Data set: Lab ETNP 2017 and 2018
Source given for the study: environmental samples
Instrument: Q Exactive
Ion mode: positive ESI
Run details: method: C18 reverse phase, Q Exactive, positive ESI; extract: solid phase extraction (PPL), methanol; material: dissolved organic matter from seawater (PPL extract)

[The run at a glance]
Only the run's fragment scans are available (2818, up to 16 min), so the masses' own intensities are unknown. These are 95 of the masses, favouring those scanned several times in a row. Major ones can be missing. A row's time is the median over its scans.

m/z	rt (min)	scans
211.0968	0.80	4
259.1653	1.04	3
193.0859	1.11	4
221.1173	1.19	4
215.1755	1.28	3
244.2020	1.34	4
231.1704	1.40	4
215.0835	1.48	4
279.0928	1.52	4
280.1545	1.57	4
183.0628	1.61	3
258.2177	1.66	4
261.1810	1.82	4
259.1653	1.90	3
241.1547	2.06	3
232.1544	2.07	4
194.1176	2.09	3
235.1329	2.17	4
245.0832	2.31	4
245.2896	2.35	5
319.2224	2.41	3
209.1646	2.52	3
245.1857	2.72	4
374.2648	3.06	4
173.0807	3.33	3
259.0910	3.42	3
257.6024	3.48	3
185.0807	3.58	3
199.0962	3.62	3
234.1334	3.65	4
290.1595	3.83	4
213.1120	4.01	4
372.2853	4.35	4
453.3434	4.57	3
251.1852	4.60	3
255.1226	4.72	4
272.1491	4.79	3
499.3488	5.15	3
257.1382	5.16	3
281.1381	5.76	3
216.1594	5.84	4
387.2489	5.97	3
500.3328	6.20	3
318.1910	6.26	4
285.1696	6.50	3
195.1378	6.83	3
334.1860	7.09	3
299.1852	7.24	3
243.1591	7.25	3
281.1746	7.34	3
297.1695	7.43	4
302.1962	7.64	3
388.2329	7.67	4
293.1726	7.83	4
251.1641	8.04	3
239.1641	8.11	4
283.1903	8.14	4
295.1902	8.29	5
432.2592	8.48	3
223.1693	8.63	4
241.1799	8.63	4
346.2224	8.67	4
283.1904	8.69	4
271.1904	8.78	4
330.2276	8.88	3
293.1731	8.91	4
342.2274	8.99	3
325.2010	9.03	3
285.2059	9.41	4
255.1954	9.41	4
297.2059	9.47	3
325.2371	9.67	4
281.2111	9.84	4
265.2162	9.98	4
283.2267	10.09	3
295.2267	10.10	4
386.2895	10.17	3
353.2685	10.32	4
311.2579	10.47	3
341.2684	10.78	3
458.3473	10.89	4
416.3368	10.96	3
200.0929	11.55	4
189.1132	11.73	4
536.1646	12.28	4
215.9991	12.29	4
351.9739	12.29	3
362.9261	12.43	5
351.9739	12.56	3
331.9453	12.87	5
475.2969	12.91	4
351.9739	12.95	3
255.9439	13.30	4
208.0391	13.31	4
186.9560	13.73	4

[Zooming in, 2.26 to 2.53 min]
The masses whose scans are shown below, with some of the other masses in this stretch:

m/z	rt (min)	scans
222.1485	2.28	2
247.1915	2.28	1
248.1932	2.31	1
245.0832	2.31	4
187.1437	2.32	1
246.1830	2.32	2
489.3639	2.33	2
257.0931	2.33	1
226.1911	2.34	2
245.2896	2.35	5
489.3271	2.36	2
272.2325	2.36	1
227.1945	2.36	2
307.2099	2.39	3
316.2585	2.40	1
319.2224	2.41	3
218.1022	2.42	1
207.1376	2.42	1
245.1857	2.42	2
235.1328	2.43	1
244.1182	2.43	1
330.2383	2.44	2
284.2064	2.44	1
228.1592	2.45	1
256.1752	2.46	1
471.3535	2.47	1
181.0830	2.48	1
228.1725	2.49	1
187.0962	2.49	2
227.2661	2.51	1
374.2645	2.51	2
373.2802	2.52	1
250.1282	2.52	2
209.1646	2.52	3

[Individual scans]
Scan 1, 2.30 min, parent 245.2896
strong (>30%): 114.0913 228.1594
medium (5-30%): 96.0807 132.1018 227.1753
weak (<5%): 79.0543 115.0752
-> No confident match or formula.

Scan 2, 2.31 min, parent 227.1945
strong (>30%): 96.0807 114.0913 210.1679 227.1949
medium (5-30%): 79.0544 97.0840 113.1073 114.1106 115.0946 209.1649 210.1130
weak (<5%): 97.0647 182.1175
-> The ion is C12H24N3O+. The selected precursor is its M+1 isotope peak. Confidence 0.98.

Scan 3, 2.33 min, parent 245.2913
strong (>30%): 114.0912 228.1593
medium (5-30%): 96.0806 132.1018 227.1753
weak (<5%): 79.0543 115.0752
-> No confident match or formula.

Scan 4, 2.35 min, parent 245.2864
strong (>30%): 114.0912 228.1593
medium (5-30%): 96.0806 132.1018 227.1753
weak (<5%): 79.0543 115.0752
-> Unassigned.

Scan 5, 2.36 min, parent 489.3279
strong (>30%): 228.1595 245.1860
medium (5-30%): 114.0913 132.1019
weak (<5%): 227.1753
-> Fragments with one fitting formula: 132.1019 C6H14NO2+, 114.0913 C6H12NO+. Formula candidates: C23H45N4O7+ 0.48.

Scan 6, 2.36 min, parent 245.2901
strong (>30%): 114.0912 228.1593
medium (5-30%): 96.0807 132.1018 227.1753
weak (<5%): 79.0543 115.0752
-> Unknown.

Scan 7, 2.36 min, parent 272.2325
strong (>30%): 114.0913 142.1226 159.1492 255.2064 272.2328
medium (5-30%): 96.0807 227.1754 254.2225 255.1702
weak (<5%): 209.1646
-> Ion C14H30N3O2+, likely [M+H]+ of C14H29N3O2; structure open. Confidence 0.95.
Peak assignments: 96.0807 C6H10N+; 114.0913 C6H12NO+; 142.1226 C8H16NO+; 159.1492 C8H19N2O+; 209.1646 C12H21N2O+; 227.1754 C12H23N2O2+ (loss of C2H7N); 254.2225 C14H28N3O+ (loss of H2O); 255.2064 C14H27N2O2+ (loss of NH3); 272.2328 C14H30N3O2+ (precursor)
Possible structures for C14H29N3O2 [M+H]+ (probability): CN(C)C(=O)CCCCCNC(=O)CCCCCN (in silico), p=10%; 6-amino-N-[6-(ethylamino)-6-oxohexyl]hexanamide, CCNC(=O)CCCCCNC(=O)CCCCCN, p=9%; other, p=81%

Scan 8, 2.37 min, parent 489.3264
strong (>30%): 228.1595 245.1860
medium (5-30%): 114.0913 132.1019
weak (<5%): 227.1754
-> Fragments with one fitting formula: 132.1019 C6H14NO2+, 114.0913 C6H12NO+.

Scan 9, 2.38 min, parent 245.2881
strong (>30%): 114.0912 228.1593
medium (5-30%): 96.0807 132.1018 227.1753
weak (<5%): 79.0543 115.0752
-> Unknown.

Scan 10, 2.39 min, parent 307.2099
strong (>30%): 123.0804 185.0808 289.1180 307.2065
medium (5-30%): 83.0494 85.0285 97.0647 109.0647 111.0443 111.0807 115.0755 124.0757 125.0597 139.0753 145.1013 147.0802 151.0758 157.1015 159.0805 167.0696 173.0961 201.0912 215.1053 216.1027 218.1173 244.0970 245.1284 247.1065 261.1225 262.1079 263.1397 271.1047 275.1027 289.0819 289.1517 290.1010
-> Fragments with one fitting formula: 145.1013 C11H13+, 124.0757 C7H10NO+, 115.0755 C6H11O2+, 111.0807 C7H11O+, 109.0647 C7H9O+, 97.0647 C6H9O+, 85.0285 C4H5O2+, 83.0494 C5H7O+.

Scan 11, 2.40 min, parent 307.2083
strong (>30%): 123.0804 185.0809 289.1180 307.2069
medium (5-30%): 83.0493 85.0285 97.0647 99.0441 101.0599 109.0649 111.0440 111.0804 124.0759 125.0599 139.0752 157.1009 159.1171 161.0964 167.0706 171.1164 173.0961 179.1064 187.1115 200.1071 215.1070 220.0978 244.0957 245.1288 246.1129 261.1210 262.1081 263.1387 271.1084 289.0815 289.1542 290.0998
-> Fragments with one fitting formula: 159.1171 C12H15+, 111.0804 C7H11O+, 109.0649 C7H9O+, 101.0599 C5H9O2+, 99.0441 C5H7O2+, 97.0647 C6H9O+, 85.0285 C4H5O2+, 83.0493 C5H7O+.

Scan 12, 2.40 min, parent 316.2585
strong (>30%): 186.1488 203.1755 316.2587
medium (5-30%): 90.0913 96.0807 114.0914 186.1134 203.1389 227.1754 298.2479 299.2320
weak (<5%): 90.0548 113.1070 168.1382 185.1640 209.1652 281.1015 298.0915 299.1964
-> Ion C16H34N3O3+, likely [M+H]+ of C16H33N3O3; structure open. Confidence 0.89.
Peak assignments: 90.0548 C3H8NO2+; 90.0913 C4H12NO+; 96.0807 C6H10N+; 114.0914 C6H12NO+; 168.1382 C10H18NO+; 185.1640 C10H21N2O+; 186.1134 C9H16NO3+; 186.1488 C10H20NO2+; 203.1389 C9H19N2O3+; 203.1755 C10H23N2O2+; 227.1754 C12H23N2O2+ (loss of C4H11NO); 298.2479 C16H32N3O2+ (loss of H2O); 299.2320 C16H31N2O3+ (loss of NH3); 316.2587 C16H34N3O3+ (precursor)

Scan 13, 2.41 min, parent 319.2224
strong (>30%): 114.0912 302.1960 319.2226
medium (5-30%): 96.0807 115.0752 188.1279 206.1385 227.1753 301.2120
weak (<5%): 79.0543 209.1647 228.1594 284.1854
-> Ion C15H31N2O5+, likely [M+H]+ of C15H30N2O5; structure open. Confidence 0.99.
Peak assignments: 96.0807 C6H10N+; 114.0912 C6H12NO+; 115.0752 C6H11O2+; 188.1279 C9H18NO3+; 206.1385 C9H20NO4+; 209.1647 C12H21N2O+; 227.1753 C12H23N2O2+ (loss of C3H8O3); 228.1594 C12H22NO3+ (loss of C3H9NO2); 301.2120 C15H29N2O4+ (loss of H2O); 302.1960 C15H28NO5+ (loss of NH3); 319.2226 C15H31N2O5+ (precursor)
Possible structures for C15H30N2O5 [M+H]+ (probability): NCCCCCC(=O)NCCCCCC(=O)OCC(O)CO (in silico), p=21%; other, p=79%

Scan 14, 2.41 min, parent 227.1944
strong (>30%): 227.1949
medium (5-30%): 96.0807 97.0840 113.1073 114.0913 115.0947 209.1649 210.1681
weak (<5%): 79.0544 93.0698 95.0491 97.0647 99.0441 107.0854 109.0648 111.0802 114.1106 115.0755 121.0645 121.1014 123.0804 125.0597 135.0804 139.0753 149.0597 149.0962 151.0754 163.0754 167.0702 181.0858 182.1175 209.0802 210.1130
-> The ion is C12H24N3O+. The selected precursor is its M+1 isotope peak. Confidence 0.98.

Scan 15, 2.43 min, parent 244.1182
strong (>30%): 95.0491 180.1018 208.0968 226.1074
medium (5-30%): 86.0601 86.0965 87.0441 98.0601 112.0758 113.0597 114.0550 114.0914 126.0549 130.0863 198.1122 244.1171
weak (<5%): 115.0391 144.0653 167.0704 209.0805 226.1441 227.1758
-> Ion C11H18NO5+, likely [M+H]+ of C11H17NO5; structure open. Confidence 0.70.
Peak assignments: 86.0601 C4H8NO+; 86.0965 C5H12N+; 87.0441 C4H7O2+; 95.0491 C6H7O+; 98.0601 C5H8NO+; 112.0758 C6H10NO+; 113.0597 C6H9O2+; 114.0550 C5H8NO2+; 114.0914 C6H12NO+; 126.0549 C6H8NO2+; 130.0863 C6H12NO2+; 144.0653 C6H10NO3+; 167.0704 C9H11O3+ (loss of C2H7NO2); 180.1018 C10H14NO2+ (loss of CH2O2 + H2O); 198.1122 C10H16NO3+ (loss of CH2O2); 208.0968 C11H14NO3+ (loss of 2 H2O); 226.1074 C11H16NO4+ (loss of H2O); 244.1171 C11H18NO5+ (precursor)

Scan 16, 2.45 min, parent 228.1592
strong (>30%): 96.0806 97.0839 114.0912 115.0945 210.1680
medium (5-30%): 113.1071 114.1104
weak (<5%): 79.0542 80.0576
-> The ion is C12H22NO3+. Another ion of the same compound would help confirm this.

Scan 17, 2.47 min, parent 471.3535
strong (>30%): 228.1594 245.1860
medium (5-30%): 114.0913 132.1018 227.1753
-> Ion formula probably C24H47N4O5+. Confidence 0.68.
Peak assignments: 114.0913 C6H12NO+; 132.1018 C6H14NO2+; 227.1753 C12H23N2O2+; 228.1594 C12H22NO3+; 245.1860 C12H25N2O3+
Possible structures for C24H46N4O5 [M+H]+ (probability): NCCCCCC(=O)NCCCCCC(=O)NCCCCCC(=O)NCCCCCC(=O)O, p=12%; other, p=88%

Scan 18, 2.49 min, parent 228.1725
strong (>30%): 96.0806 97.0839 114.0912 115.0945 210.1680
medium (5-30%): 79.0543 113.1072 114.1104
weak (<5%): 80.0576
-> Fragments with one fitting formula: 114.0912 C6H12NO+, 96.0806 C6H10N+, 79.0543 C6H7+.

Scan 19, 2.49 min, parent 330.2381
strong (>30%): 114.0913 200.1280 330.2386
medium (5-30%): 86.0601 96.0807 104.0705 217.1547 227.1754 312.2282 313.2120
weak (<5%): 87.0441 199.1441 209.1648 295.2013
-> Ion C16H32N3O4+, likely [M+H]+ of C16H31N3O4; structure open. Confidence 1.00. Likely class: Carboxylic acids and derivatives.
Peak assignments: 86.0601 C4H8NO+; 87.0441 C4H7O2+; 96.0807 C6H10N+; 104.0705 C4H10NO2+; 114.0913 C6H12NO+; 199.1441 C10H19N2O2+; 200.1280 C10H18NO3+; 209.1648 C12H21N2O+; 217.1547 C10H21N2O3+; 227.1754 C12H23N2O2+; 295.2013 C16H27N2O3+ (loss of H2O + NH3); 312.2282 C16H30N3O3+ (loss of H2O); 313.2120 C16H29N2O4+ (loss of NH3); 330.2386 C16H32N3O4+ (precursor)
Possible structures for C16H31N3O4 [M+H]+ (probability): NCCCCCC(=O)NCCCCCC(=O)NCCCC(=O)O (in silico), p=21%; other, p=79%

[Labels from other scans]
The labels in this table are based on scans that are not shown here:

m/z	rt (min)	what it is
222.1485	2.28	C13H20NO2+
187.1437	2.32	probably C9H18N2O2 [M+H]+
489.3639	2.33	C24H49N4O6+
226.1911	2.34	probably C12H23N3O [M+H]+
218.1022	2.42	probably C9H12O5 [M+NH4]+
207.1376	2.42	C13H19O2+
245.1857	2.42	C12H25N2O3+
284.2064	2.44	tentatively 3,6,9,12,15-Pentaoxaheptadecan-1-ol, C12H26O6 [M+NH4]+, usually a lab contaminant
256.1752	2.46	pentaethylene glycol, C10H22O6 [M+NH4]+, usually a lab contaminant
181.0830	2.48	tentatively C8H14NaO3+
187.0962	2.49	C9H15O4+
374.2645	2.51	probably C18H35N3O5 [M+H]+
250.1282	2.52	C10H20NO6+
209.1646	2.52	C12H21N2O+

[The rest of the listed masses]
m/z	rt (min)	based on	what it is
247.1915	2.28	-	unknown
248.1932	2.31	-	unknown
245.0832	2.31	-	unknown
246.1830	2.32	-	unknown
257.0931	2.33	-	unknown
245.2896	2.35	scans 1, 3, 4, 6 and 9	unknown
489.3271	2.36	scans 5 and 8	unknown
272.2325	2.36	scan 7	probably C14H29N3O2 [M+H]+
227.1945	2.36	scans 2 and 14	perhaps an isotope peak of C12H24N3O+
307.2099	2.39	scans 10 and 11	unknown
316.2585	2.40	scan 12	probably C16H33N3O3 [M+H]+
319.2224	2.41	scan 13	probably C15H30N2O5 [M+H]+
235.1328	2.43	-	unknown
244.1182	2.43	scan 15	probably C11H17NO5 [M+H]+
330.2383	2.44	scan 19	probably C16H31N3O4 [M+H]+
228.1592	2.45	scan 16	probably C12H22NO3+
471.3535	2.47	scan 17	tentatively C24H47N4O5+
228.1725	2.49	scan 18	unknown
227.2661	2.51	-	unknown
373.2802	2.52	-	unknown